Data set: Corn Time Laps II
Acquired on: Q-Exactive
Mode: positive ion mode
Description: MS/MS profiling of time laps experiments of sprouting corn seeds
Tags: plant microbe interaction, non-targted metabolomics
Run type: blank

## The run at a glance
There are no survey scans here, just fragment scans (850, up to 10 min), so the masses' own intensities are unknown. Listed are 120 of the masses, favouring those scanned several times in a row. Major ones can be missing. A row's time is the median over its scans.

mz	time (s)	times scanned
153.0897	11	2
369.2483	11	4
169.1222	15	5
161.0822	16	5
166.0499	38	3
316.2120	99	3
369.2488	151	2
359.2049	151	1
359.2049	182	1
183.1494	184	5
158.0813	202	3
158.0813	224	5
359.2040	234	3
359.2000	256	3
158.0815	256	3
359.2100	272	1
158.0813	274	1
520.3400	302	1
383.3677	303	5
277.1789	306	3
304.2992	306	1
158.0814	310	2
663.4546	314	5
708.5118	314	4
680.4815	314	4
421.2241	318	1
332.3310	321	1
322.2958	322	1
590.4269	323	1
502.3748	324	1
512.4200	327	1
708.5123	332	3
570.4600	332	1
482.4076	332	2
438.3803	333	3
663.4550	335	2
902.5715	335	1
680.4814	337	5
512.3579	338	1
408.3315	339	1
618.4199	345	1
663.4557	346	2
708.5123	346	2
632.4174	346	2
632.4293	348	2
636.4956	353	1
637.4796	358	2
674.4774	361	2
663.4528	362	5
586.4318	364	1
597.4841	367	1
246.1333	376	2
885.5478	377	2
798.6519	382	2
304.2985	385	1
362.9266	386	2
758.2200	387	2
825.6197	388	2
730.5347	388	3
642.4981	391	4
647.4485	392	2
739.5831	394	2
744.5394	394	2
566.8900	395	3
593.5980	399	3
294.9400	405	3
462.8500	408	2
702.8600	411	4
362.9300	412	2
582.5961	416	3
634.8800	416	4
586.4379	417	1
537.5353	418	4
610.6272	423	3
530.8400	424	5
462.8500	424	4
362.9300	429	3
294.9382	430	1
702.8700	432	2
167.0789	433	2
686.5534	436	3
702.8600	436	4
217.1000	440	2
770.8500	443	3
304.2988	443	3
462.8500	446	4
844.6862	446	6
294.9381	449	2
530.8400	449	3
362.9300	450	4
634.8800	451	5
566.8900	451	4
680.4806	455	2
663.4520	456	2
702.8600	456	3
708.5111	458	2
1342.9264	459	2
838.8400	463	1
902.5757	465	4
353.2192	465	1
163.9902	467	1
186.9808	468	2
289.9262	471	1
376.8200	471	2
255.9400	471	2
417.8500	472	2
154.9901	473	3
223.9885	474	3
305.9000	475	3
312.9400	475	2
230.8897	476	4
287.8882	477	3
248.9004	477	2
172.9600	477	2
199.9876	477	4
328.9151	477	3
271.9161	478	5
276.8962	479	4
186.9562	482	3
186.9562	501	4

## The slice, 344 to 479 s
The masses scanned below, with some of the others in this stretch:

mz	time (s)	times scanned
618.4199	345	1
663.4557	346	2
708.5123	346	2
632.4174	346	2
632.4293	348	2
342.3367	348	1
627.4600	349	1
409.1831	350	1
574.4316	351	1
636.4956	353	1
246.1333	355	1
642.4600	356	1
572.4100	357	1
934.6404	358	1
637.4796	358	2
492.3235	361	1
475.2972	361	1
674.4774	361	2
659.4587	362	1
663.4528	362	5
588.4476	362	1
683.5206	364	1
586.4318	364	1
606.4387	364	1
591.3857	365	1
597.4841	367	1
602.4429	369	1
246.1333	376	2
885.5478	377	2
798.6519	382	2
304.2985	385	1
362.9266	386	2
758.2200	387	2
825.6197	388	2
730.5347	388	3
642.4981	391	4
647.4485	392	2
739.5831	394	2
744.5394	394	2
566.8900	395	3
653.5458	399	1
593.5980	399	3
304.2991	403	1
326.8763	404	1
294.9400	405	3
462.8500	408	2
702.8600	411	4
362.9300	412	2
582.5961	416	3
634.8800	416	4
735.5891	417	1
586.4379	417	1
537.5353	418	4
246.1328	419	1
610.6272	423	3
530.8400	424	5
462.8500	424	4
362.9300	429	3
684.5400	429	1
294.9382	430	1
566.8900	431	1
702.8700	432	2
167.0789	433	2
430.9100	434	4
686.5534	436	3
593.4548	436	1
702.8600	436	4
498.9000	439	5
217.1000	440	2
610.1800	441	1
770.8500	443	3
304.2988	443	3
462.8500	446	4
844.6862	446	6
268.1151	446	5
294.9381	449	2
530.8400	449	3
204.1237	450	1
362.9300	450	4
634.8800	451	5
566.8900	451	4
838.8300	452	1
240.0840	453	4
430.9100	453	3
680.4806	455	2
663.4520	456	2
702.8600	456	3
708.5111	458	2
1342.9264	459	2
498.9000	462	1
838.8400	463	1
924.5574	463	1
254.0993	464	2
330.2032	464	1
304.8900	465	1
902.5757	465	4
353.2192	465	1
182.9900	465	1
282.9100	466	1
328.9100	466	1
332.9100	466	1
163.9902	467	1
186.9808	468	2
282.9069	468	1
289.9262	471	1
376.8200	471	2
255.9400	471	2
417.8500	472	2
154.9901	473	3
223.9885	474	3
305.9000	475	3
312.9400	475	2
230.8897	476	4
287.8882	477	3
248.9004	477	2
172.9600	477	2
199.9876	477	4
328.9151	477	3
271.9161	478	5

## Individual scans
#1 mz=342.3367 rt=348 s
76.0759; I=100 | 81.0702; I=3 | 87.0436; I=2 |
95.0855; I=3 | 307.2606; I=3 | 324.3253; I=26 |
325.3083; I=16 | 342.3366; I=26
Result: Tentatively N-(2-hydroxypropyl)octadecanamide, CCCCCCCCCCCCCCCCCC(=O)NCC(C)O or a related isomer (C21H43NO2, [M+H]+). Estimated probability 0.58. Likely class: Fatty Acyls.
Peak formulas, by exact mass:
342.3366 precursor
325.3083 C21H41O2+ (NH3 lost)
324.3253 C21H42NO+ (H2O lost)
76.0759 C3H10NO+

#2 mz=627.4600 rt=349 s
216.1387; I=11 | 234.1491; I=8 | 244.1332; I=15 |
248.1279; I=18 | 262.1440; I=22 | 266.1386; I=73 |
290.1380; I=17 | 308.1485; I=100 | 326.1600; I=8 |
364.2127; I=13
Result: Ion formula probably C37H64NaO6+. This ion alone may not settle the call. Much of the strong signal is not assigned to this ion.

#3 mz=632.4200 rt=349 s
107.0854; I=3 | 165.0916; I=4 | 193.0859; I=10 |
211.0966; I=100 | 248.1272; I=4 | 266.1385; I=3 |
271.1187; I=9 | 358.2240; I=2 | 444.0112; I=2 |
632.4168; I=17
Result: Ranked ion formulas (unconfirmed): C33H62NO8S+, score 0.17; C36H58NO8+, score 0.11. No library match.

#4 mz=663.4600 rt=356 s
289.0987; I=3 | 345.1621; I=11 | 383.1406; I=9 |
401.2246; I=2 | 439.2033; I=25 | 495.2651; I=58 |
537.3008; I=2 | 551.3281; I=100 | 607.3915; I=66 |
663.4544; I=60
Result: Likely Tris(2,4-di-tert-butylphenyl)phosphate, CC(C)(C)c1ccc(OP(=O)(Oc2ccc(C(C)(C)C)cc2C(C)(C)C)Oc2ccc(C(C)(C)C)cc2C(C)(C)C)c(C(C)(C)C)c1 or a close isomer (C42H63O4P, [M+H]+). Estimated probability 0.74. Likely class: Organic phosphoric acids and derivatives.
Peak formulas, by exact mass:
663.4544 precursor
607.3915 C38H56O4P+ (C4H8 lost)
551.3281 C34H48O4P+
495.2651 C30H40O4P+
439.2033 C26H32O4P+
383.1406 C22H24O4P+
Possible structures for C42H63O4P [M+H]+ (probability):
45% Tris(2,4-di-tert-butylphenyl)phosphate, CC(C)(C)c1ccc(OP(=O)(Oc2ccc(C(C)(C)C)cc2C(C)(C)C)Oc2ccc(C(C)(C)C)cc2C(C)(C)C)c(C(C)(C)C)c1
4% tris(3,5-ditert-butylphenyl) phosphate, CC(C)(C)c1cc(OP(=O)(Oc2cc(C(C)(C)C)cc(C(C)(C)C)c2)Oc2cc(C(C)(C)C)cc(C(C)(C)C)c2)cc(C(C)(C)C)c1
51% none of these

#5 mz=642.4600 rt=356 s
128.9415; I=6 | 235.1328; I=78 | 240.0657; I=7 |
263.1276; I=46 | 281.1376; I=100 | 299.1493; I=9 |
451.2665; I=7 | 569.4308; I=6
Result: Ion formula probably C35H64NO9+. This ion alone may not settle the call. Estimated probability 0.65.
Peak formulas, by exact mass:
299.1493 C15H23O6+
281.1376 C15H21O5+
263.1276 C15H19O4+
240.0657 C14H10NO3+
235.1328 C14H19O3+

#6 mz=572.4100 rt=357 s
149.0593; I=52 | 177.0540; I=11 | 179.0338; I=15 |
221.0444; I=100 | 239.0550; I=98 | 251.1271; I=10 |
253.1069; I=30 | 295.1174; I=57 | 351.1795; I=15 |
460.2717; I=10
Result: Ranked ion formulas (unconfirmed): C31H59NO6P+, score 0.16. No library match.

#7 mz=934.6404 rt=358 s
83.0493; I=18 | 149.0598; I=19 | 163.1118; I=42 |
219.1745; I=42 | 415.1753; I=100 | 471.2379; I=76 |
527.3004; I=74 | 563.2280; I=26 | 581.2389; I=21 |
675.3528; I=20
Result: [M+NH4]+ of C56H84O10, probably CC(C)(C)c1cc(CCC(=O)OCC(CO)(COC(=O)CCc2cc(C(C)(C)C)c(O)c(C(C)(C)C)c2)COC(=O)CCc2cc(C(C)(C)C)c(O)c(C(C)(C)C)c2)cc(C(C)(C)C)c1O. Estimated probability 0.75.
Peak formulas, by exact mass:
581.2389 C32H37O10+
527.3004 C31H43O7+
471.2379 C27H35O7+
415.1753 C23H27O7+
219.1745 C15H23O+ from *Cc1cc(C(C)(C)C)c(O)c(C(C)(C)C)c1
163.1118 C11H15O+
149.0598 C9H9O2+
83.0493 C5H7O+
Possible structures for C56H84O10 [M+NH4]+ (probability):
75% CC(C)(C)c1cc(CCC(=O)OCC(CO)(COC(=O)CCc2cc(C(C)(C)C)c(O)c(C(C)(C)C)c2)COC(=O)CCc2cc(C(C)(C)C)c(O)c(C(C)(C)C)c2)cc(C(C)(C)C)c1O
25% none of these

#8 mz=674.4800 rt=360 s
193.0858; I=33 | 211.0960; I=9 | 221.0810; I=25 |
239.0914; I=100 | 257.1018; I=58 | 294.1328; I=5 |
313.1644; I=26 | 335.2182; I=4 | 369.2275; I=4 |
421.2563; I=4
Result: Ranked ion formulas (unconfirmed): C36H69NO8P+, score 0.12. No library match.

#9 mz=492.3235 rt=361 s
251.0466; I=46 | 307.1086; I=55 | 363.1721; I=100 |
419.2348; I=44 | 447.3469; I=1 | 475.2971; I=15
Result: Tentatively bis(2,4-ditert-butylphenyl) hydrogen phosphate, CC(C)(C)c1ccc(OP(=O)(O)Oc2ccc(C(C)(C)C)cc2C(C)(C)C)c(C(C)(C)C)c1 (C28H43O4P, [M+NH4]+). Estimated probability 0.64. Likely class: Organic phosphoric acids and derivatives.
Peak formulas, by exact mass:
475.2971 C28H44O4P+ (NH3 lost)
419.2348 C24H36O4P+ (C4H11N lost)
363.1721 C20H28O4P+
307.1086 C16H20O4P+
251.0466 C12H12O4P+
Possible structures for C28H43O4P [M+NH4]+ (probability):
64% bis(2,4-ditert-butylphenyl) hydrogen phosphate, CC(C)(C)c1ccc(OP(=O)(O)Oc2ccc(C(C)(C)C)cc2C(C)(C)C)c(C(C)(C)C)c1
4% bis(2,6-ditert-butylphenyl) hydrogen phosphate, CC(C)(C)c1cccc(C(C)(C)C)c1OP(=O)(O)Oc1c(C(C)(C)C)cccc1C(C)(C)C
3% bis(3,5-ditert-butylphenyl) hydrogen phosphate, CC(C)(C)c1cc(OP(=O)(O)Oc2cc(C(C)(C)C)cc(C(C)(C)C)c2)cc(C(C)(C)C)c1
29% none of these

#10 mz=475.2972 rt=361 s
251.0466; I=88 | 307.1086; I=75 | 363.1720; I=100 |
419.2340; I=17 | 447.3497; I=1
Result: Comes out with scan 9, and the two masses fit one molecule, C28H43O4P, as [M+NH4]+ there and [M+H]+ here. Tentatively bis(2,4-ditert-butylphenyl) hydrogen phosphate, CC(C)(C)c1ccc(OP(=O)(O)Oc2ccc(C(C)(C)C)cc2C(C)(C)C)c(C(C)(C)C)c1 (C28H43O4P, [M+H]+). Estimated probability 0.59. Likely class: Organic phosphoric acids and derivatives.
Peak formulas, by exact mass:
419.2340 C24H36O4P+ (C4H8 lost)
363.1720 C20H28O4P+
307.1086 C16H20O4P+
251.0466 C12H12O4P+
Possible structures for C28H43O4P [M+H]+ (probability):
59% bis(2,4-ditert-butylphenyl) hydrogen phosphate, CC(C)(C)c1ccc(OP(=O)(O)Oc2ccc(C(C)(C)C)cc2C(C)(C)C)c(C(C)(C)C)c1
41% none of these

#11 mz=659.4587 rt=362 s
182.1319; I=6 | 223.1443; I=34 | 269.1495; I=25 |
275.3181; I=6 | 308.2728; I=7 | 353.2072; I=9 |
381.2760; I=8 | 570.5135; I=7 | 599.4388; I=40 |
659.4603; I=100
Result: C36H64N2NaO7+; most likely C36H64N2O7 as [M+Na]+. No structure assigned. This scan alone may not settle the call. Estimated probability 0.82.
Peak formulas, by exact mass:
659.4603 precursor
599.4388 C34H60N2NaO5+ (C2H4O2 lost)

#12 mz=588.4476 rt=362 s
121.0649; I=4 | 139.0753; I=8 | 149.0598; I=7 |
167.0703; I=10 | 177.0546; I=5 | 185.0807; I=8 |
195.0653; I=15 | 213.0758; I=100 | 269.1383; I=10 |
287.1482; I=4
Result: C32H62NO8+; most likely C32H58O8 as [M+NH4]+. No structure assigned. Estimated probability 0.88. Likely class: Carboxylic acids and derivatives.
Peak formulas, by exact mass:
287.1482 C14H23O6+
269.1383 C14H21O5+
213.0758 C10H13O5+
195.0653 C10H11O4+
185.0807 C9H13O4+
177.0546 C10H9O3+
167.0703 C9H11O3+
149.0598 C9H9O2+
139.0753 C8H11O2+
121.0649 C8H9O+
Possible structures for C32H58O8 [M+NH4]+ (probability):
27% tris(2-ethylhexyl) 2-acetyloxypropane-1,2,3-tricarboxylate, CCCCC(CC)COC(=O)CC(CC(=O)OCC(CC)CCCC)(OC(C)=O)C(=O)OCC(CC)CCCC
73% none of these

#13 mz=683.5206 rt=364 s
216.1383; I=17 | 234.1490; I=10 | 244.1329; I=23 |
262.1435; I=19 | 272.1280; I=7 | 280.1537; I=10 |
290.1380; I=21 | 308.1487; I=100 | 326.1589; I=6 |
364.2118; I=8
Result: Ion formula probably C38H71N2O8+. Estimated probability 0.58.
Peak formulas, by exact mass:
364.2118 C20H30NO5+
326.1589 C16H24NO6+
308.1487 C16H22NO5+
290.1380 C16H20NO4+
280.1537 C15H22NO4+
272.1280 C16H18NO3+
262.1435 C15H20NO3+
244.1329 C15H18NO2+
234.1490 C14H20NO2+
216.1383 C14H18NO+

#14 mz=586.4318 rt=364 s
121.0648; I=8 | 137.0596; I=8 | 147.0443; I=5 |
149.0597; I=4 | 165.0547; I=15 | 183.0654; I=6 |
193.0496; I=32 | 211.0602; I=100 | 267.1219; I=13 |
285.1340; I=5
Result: Ion formula probably C32H60NO8+. Estimated probability 0.62.
Peak formulas, by exact mass:
285.1340 C14H21O6+
267.1219 C14H19O5+
211.0602 C10H11O5+
193.0496 C10H9O4+
183.0654 C9H11O4+
165.0547 C9H9O3+
149.0597 C9H9O2+
147.0443 C9H7O2+
137.0596 C8H9O2+
121.0648 C8H9O+

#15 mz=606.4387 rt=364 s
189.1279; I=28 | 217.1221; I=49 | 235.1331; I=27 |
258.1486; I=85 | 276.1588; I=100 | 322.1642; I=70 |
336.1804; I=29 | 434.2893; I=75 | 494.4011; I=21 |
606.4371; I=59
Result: Ranked ion formulas (unconfirmed): C35H60NO7+, score 0.56. Assuming C35H60NO7+: fragment formulas: 494.4011 C33H52NO2+, 434.2893 C25H40NO5+, 336.1804 C18H26NO5+, 322.1642 C17H24NO5+, 276.1588 C16H22NO3+, 258.1486 C16H20NO2+, 235.1331 C14H19O3+, 217.1221 C14H17O2+, 189.1279 C13H17O+. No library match.

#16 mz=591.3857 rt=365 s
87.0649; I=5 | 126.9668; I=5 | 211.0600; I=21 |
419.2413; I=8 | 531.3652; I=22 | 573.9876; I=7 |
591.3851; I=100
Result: C32H56NaO8+; most likely C32H56O8 as [M+Na]+. No structure assigned. Estimated probability 0.83. Likely class: Carboxylic acids and derivatives.
Peak formulas, by exact mass:
591.3851 precursor
531.3652 C30H52NaO6+ (C2H4O2 lost)
419.2413 C22H36NaO6+
211.0600 C10H11O5+

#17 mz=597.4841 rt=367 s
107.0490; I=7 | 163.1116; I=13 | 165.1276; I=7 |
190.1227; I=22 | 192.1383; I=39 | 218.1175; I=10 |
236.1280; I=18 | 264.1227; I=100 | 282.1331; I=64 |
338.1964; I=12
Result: Ion formula probably C34H65N2O6+. This ion alone may not settle the call. Estimated probability 0.69.
Peak formulas, by exact mass:
282.1331 C14H20NO5+
264.1227 C14H18NO4+
236.1280 C13H18NO3+
218.1175 C13H16NO2+
192.1383 C12H18NO+
190.1227 C12H16NO+
165.1276 C11H17O+
163.1116 C11H15O+
107.0490 C7H7O+

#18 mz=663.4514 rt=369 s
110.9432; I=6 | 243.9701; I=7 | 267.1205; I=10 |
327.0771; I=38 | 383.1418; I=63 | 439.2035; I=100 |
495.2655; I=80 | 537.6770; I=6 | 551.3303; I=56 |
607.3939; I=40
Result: Likely Tris(2,4-di-tert-butylphenyl)phosphate, CC(C)(C)c1ccc(OP(=O)(Oc2ccc(C(C)(C)C)cc2C(C)(C)C)Oc2ccc(C(C)(C)C)cc2C(C)(C)C)c(C(C)(C)C)c1 or a close isomer (C42H63O4P, [M+H]+). Estimated probability 0.77. Likely class: Organic phosphoric acids and derivatives.
Peak formulas, by exact mass:
607.3939 C38H56O4P+ (C4H8 lost)
551.3303 C34H48O4P+
495.2655 C30H40O4P+
439.2035 C26H32O4P+
383.1418 C22H24O4P+
327.0771 C18H16O4P+
Possible structures for C42H63O4P [M+H]+ (probability):
40% Tris(2,4-di-tert-butylphenyl)phosphate, CC(C)(C)c1ccc(OP(=O)(Oc2ccc(C(C)(C)C)cc2C(C)(C)C)Oc2ccc(C(C)(C)C)cc2C(C)(C)C)c(C(C)(C)C)c1
5% tris(3,5-ditert-butylphenyl) phosphate, CC(C)(C)c1cc(OP(=O)(Oc2cc(C(C)(C)C)cc(C(C)(C)C)c2)Oc2cc(C(C)(C)C)cc(C(C)(C)C)c2)cc(C(C)(C)C)c1
5% tris[2-(2,4,4-trimethylpentan-2-yl)phenyl] phosphate, CC(C)(C)CC(C)(C)c1ccccc1OP(=O)(Oc1ccccc1C(C)(C)CC(C)(C)C)Oc1ccccc1C(C)(C)CC(C)(C)C
50% none of these

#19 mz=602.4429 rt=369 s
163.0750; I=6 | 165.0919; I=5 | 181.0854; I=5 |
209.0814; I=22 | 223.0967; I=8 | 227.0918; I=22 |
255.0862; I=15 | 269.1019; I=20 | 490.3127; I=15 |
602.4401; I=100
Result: Ion formula probably C34H61NNaO6+. This scan alone may not settle the call. Estimated probability 0.67.
Peak formulas, by exact mass:
602.4401 precursor
490.3127 C26H45NNaO6+
269.1019 C13H17O6+
255.0862 C12H15O6+
227.0918 C11H15O5+
223.0967 C12H15O4+
209.0814 C11H13O4+
181.0854 C10H13O3+
165.0919 C10H13O2+
163.0750 C10H11O2+

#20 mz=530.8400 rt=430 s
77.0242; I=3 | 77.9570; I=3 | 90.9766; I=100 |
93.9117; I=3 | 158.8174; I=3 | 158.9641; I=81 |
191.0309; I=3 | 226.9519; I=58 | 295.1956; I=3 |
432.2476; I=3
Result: Likely salt cluster ion: C5H9O12Cl2Na7K+. Estimated probability 0.85.

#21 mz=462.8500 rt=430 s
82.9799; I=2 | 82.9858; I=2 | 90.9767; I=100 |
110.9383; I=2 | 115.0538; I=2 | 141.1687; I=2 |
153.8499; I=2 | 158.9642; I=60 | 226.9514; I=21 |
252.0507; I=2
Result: Likely salt cluster ion: C4H8O10Cl2Na6K+. Estimated probability 0.87.

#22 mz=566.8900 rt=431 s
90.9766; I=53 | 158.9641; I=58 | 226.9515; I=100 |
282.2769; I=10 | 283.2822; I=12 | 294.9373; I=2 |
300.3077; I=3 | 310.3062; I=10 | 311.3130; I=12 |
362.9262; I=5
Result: Reads as salt cluster ion. Estimated probability 0.82.

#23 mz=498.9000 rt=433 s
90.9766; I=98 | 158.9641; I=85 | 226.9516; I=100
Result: Reads as salt cluster ion. Estimated probability 0.96.

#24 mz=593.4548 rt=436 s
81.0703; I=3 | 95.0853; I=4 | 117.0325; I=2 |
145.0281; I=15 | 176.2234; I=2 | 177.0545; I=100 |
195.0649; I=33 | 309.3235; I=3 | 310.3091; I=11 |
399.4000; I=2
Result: Ion formula probably C39H61O4+. Estimated probability 0.81.
Peak formulas, by exact mass:
195.0649 C10H11O4+
177.0545 C10H9O3+
145.0281 C9H5O2+
95.0853 C7H11+

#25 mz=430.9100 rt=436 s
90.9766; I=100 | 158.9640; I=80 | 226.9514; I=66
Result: Reads as salt cluster ion. Estimated probability 0.80.

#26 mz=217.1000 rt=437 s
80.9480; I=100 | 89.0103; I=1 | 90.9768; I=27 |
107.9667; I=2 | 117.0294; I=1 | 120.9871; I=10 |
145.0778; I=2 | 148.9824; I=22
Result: Reads as inorganic or metal-containing ion. Estimated probability 0.80.

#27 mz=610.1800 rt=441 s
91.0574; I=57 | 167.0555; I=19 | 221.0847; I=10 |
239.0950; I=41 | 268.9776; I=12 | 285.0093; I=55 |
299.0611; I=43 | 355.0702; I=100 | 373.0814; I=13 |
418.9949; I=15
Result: Reads as siloxane background ion. Estimated probability 0.95.

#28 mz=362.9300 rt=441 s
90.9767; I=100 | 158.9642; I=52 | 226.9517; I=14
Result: Reads as salt cluster ion. Estimated probability 0.97.

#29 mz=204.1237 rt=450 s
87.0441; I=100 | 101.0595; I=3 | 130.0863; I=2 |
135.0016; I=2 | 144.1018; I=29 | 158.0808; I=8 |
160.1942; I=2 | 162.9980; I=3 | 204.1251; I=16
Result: Ion formula probably C9H18NO4+. Estimated probability 0.74.
Peak formulas, by exact mass:
204.1251 precursor
158.0808 C7H12NO3+ (C2H6O lost)
144.1018 C7H14NO2+ (C2H4O2 lost)
87.0441 C4H7O2+

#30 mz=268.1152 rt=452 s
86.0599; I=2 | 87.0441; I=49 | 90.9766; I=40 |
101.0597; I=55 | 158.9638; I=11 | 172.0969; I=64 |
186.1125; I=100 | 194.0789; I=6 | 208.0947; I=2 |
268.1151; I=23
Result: C11H19NNaO5+; most likely C11H19NO5 as [M+Na]+. No structure assigned. Estimated probability 0.82. Likely class: Carboxylic acids and derivatives. This ion alone may not settle the call.
Peak formulas, by exact mass:
268.1151 precursor
194.0789 C8H13NNaO3+ (C3H6O2 lost)
186.1125 C9H16NO3+ (C2H3NaO2 lost)
172.0969 C8H14NO3+ (C3H5NaO2 lost)
101.0597 C5H9O2+
87.0441 C4H7O2+

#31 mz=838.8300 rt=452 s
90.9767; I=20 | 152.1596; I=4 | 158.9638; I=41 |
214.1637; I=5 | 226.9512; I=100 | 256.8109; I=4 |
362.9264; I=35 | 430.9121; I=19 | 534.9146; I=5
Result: Likely salt cluster ion: C9H8O17F12P2Na7+. Estimated probability 0.76.

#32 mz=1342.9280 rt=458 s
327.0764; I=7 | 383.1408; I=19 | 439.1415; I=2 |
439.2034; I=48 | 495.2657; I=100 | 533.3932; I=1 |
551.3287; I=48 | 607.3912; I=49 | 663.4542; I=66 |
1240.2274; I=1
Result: Tentatively Tris(2,4-di-tert-butylphenyl)phosphate, CC(C)(C)c1ccc(OP(=O)(Oc2ccc(C(C)(C)C)cc2C(C)(C)C)Oc2ccc(C(C)(C)C)cc2C(C)(C)C)c(C(C)(C)C)c1 (C42H63O4P, [2M+NH4]+). This ion alone may not settle the call. Estimated probability 0.63.

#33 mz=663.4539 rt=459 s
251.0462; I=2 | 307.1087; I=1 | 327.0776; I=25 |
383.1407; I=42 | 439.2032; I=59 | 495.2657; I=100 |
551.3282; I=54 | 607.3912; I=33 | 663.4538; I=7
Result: Comes out with scan 32, and together they fit one molecule, C42H63O4P, as [2M+NH4]+ there and [M+H]+ here. Putatively Tris(2,4-di-tert-butylphenyl)phosphate (C42H63O4P, [M+H]+): CC(C)(C)c1ccc(OP(=O)(Oc2ccc(C(C)(C)C)cc2C(C)(C)C)Oc2ccc(C(C)(C)C)cc2C(C)(C)C)c(C(C)(C)C)c1. Class: Organic phosphoric acids and derivatives.
Peak formulas, by exact mass:
663.4538 precursor
607.3912 C38H56O4P+ (C4H8 lost)
551.3282 C34H48O4P+
495.2657 C30H40O4P+
439.2032 C26H32O4P+
383.1407 C22H24O4P+

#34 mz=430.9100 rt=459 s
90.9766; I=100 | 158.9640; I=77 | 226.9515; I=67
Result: Reads as salt cluster ion. Estimated probability 0.80.

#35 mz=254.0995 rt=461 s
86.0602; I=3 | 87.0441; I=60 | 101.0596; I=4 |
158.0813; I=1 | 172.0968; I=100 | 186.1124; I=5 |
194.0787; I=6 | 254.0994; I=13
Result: Tentatively 2-[acetyl(2-acetyloxyethyl)amino]ethyl acetate, CC(=O)OCCN(CCOC(C)=O)C(C)=O (C10H17NO5, [M+Na]+). Estimated probability 0.65. Likely class: Carboxylic acids and derivatives.
Peak formulas, by exact mass:
254.0994 precursor
194.0787 C8H13NNaO3+ (C2H4O2 lost)
186.1124 C9H16NO3+ (CHNaO2 lost)
172.0968 C8H14NO3+ (C2H3NaO2 lost)
87.0441 C4H7O2+
Possible structures for C10H17NO5 [M+Na]+ (probability):
65% 2-[acetyl(2-acetyloxyethyl)amino]ethyl acetate, CC(=O)OCCN(CCOC(C)=O)C(C)=O
35% none of these

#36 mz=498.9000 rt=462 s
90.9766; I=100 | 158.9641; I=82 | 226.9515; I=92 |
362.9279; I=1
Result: Reads as salt cluster ion. Estimated probability 0.96.

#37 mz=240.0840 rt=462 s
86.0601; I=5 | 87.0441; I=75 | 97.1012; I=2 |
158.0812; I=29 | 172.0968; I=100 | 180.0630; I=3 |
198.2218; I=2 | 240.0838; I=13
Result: Ion formula probably C9H15NNaO5+. This ion alone may not settle the call. Estimated probability 0.90.
Peak formulas, by exact mass:
240.0838 precursor
172.0968 C8H14NO3+ (CHNaO2 lost)
158.0812 C7H12NO3+ (C2H3NaO2 lost)
87.0441 C4H7O2+
86.0601 C4H8NO+

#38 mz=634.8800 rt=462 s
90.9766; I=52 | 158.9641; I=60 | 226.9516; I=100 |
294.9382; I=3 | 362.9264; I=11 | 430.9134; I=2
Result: Reads as salt cluster ion. Estimated probability 0.80.

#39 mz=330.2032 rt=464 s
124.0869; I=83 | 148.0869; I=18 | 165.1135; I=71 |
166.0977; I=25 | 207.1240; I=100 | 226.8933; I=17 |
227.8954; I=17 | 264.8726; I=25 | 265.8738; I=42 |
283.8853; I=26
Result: Ion formula probably C16H24N7O+. Estimated probability 0.61.
Peak formulas, by exact mass:
207.1240 C10H15N4O+
166.0977 C8H12N3O+
165.1135 C8H13N4+
148.0869 C8H10N3+
124.0869 C6H10N3+

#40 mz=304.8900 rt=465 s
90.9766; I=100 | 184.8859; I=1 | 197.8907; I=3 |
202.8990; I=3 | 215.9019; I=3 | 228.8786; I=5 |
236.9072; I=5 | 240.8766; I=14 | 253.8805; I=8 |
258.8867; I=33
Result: Reads as inorganic or metal-containing ion. Estimated probability 0.80.

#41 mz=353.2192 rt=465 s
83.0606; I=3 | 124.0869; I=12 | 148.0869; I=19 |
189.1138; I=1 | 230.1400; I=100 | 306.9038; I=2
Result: Ranked ion formulas (unconfirmed): C17H29N4O4+, score 0.43. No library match.

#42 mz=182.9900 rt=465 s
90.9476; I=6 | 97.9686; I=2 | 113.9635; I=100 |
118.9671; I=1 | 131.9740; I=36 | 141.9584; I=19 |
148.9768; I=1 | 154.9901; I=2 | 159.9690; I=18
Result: Reads as inorganic or metal-containing ion. Estimated probability 0.80.

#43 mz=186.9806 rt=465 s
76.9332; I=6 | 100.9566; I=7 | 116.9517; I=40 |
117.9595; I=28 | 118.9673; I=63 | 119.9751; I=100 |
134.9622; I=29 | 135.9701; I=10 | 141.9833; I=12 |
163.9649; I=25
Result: Reads as inorganic or metal-containing ion. Estimated probability 0.80.

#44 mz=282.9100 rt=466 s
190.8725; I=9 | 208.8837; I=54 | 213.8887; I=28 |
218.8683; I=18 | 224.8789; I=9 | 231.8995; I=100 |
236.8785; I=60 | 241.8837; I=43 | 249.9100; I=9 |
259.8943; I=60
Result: Reads as inorganic or metal-containing ion. Estimated probability 0.80.

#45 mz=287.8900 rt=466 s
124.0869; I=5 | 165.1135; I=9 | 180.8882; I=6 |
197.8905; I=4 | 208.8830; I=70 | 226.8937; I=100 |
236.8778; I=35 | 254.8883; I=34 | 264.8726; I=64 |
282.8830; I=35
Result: Reads as inorganic or metal-containing ion. Estimated probability 0.80.

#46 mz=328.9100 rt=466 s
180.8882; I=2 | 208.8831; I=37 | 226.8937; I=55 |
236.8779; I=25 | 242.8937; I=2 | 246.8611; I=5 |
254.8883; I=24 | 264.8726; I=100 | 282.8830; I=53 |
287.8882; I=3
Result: Reads as inorganic or metal-containing ion. Estimated probability 0.80.

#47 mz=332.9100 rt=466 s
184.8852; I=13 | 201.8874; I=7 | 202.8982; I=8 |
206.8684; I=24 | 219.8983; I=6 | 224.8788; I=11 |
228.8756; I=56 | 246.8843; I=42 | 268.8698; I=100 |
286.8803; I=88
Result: Reads as inorganic or metal-containing ion. Estimated probability 0.80.

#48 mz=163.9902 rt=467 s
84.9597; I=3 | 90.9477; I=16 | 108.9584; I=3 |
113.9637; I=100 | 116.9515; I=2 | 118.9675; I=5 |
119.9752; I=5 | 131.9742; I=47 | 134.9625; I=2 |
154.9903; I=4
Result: Reads as inorganic or metal-containing ion. Estimated probability 0.80.

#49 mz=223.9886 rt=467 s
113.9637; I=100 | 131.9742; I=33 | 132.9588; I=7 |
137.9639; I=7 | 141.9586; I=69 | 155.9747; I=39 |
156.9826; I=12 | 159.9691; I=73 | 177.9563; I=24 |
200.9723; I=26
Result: Reads as inorganic or metal-containing ion. Estimated probability 0.80.

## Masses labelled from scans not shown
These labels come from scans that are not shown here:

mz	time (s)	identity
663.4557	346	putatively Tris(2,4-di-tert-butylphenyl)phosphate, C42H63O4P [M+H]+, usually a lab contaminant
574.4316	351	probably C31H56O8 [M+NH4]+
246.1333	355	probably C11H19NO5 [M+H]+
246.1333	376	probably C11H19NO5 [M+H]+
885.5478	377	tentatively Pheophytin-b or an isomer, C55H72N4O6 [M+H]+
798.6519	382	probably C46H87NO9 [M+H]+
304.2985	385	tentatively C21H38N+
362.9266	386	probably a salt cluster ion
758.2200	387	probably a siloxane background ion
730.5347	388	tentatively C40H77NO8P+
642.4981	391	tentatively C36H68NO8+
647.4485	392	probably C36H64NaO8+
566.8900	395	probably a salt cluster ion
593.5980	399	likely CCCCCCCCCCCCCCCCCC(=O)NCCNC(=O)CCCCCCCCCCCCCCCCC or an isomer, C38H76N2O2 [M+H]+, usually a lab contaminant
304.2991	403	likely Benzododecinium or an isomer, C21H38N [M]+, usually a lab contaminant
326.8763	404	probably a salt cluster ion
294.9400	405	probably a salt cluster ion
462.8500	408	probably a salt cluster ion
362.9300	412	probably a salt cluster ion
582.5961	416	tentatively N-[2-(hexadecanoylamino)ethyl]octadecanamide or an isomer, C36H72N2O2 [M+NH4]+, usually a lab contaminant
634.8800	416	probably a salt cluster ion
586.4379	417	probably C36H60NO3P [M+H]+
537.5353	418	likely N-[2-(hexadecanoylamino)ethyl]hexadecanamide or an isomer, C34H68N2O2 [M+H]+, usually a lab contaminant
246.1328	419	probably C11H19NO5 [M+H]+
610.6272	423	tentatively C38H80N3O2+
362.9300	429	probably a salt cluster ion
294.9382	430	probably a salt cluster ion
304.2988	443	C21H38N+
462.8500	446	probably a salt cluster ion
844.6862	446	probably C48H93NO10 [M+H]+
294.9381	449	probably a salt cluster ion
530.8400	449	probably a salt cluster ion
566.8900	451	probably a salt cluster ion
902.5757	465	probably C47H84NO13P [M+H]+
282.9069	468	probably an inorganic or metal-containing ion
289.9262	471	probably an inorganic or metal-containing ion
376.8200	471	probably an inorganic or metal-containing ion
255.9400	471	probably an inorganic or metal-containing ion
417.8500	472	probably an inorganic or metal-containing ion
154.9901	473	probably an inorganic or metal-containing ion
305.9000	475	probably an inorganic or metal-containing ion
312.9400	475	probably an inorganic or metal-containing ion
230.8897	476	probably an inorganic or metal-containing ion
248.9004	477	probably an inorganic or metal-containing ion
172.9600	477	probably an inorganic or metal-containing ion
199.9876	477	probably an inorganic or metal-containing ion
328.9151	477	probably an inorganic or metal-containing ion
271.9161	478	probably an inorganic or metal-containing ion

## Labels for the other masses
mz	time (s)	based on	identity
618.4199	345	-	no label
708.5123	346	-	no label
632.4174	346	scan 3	no label
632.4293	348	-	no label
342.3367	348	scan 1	tentatively N-(2-hydroxypropyl)octadecanamide or an isomer, C21H43NO2 [M+H]+
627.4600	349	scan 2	tentatively C37H64NaO6+ (the spectrum may be mixed)
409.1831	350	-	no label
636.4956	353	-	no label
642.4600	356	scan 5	tentatively C35H64NO9+
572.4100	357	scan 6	no label
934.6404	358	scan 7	likely CC(C)(C)c1cc(CCC(=O)OCC(CO)(COC(=O)CCc2cc(C(C)(C)C)c(O)c(C(C)(C)C)c2)COC(=O)CCc2cc(C(C)(C)C)c(O)c(C(C)(C)C)c2)cc(C(C)(C)C)c1O, C56H84O10 [M+NH4]+, usually a lab contaminant
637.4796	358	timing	probably [M+H]+ of the molecule that gives 659.4587 (C36H64N2O7)
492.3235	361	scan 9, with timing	probably [M+NH4]+ of the molecule that gives 475.2972 (C28H43O4P), usually a lab contaminant
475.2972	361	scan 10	tentatively bis(2,4-ditert-butylphenyl) hydrogen phosphate, C28H43O4P [M+H]+, usually a lab contaminant
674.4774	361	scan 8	no label
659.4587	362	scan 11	probably C36H64N2O7 [M+Na]+
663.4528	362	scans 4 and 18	likely Tris(2,4-di-tert-butylphenyl)phosphate or an isomer, C42H63O4P [M+H]+, usually a lab contaminant
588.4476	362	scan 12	probably C32H58O8 [M+NH4]+
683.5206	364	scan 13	tentatively C38H71N2O8+
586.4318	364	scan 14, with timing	probably [M+NH4]+ of the molecule that gives 591.3857 (C32H56O8)
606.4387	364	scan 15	no label
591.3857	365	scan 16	probably C32H56O8 [M+Na]+
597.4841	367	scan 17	tentatively C34H65N2O6+
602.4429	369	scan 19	tentatively C34H61NNaO6+
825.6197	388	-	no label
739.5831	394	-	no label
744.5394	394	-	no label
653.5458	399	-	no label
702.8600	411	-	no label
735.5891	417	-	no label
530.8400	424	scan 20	probably a salt cluster ion
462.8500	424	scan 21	probably a salt cluster ion
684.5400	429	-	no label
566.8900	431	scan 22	probably a salt cluster ion
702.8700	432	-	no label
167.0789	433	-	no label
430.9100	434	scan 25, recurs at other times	probably a salt cluster ion (perhaps background, or a peak's tail)
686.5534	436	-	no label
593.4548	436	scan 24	tentatively C39H61O4+
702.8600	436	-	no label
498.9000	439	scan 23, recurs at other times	probably a salt cluster ion (perhaps background, or a peak's tail)
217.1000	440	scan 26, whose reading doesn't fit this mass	no label
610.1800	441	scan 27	probably a siloxane background ion
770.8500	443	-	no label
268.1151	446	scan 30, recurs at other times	probably C11H19NO5 [M+Na]+ (perhaps background, or a peak's tail)
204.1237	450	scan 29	tentatively C9H18NO4+
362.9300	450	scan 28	probably a salt cluster ion
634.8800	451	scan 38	probably a salt cluster ion
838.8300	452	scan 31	probably a salt cluster ion
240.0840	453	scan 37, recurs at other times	tentatively C9H15NNaO5+ (perhaps background, or a peak's tail)
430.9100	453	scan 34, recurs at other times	probably a salt cluster ion (perhaps background, or a peak's tail)
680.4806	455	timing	probably [M+NH4]+ of the molecule that gives 663.4520 (putatively Tris(2,4-di-tert-butylphenyl)phosphate), usually a lab contaminant
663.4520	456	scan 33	putatively Tris(2,4-di-tert-butylphenyl)phosphate, C42H63O4P [M+H]+, usually a lab contaminant
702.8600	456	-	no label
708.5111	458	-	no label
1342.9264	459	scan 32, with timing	probably [2M+NH4]+ of the molecule that gives 663.4520 (putatively Tris(2,4-di-tert-butylphenyl)phosphate), usually a lab contaminant
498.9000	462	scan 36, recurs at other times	probably a salt cluster ion (perhaps background, or a peak's tail)
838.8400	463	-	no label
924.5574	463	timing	probably [M+Na]+ of the molecule that gives 902.5757 (C47H84NO13P)
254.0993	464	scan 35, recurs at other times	tentatively 2-[acetyl(2-acetyloxyethyl)amino]ethyl acetate, C10H17NO5 [M+Na]+, usually a lab contaminant (perhaps background, or a peak's tail)
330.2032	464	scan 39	tentatively C16H24N7O+
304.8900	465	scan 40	probably an inorganic or metal-containing ion
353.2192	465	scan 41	no label
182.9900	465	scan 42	probably an inorganic or metal-containing ion
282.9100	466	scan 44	probably an inorganic or metal-containing ion
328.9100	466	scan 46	probably an inorganic or metal-containing ion
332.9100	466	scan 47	probably an inorganic or metal-containing ion
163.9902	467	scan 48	probably an inorganic or metal-containing ion
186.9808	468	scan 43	probably an inorganic or metal-containing ion
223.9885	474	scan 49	probably an inorganic or metal-containing ion
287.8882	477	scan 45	probably an inorganic or metal-containing ion

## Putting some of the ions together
- At 361 s, 2 masses probably come from one molecule, tentatively bis(2,4-ditert-butylphenyl) hydrogen phosphate (C28H43O4P), usually a lab contaminant: 475.2972 [M+H]+ and 492.3235 [M+NH4]+.
- At 362 s, 2 masses probably come from one molecule, C36H64N2O7: 659.4587 [M+Na]+ and 637.4796 [M+H]+.
- At 365 s, 2 masses probably come from one molecule, C32H56O8: 591.3857 [M+Na]+ and 586.4318 [M+NH4]+.
- At 456 s, 3 masses probably come from one molecule, putatively Tris(2,4-di-tert-butylphenyl)phosphate (C42H63O4P), usually a lab contaminant: 663.4520 [M+H]+, 680.4806 [M+NH4]+ and 1342.9264 [2M+NH4]+.
- At 465 s, 2 masses probably come from one molecule, C47H84NO13P: 902.5757 [M+H]+ and 924.5574 [M+Na]+.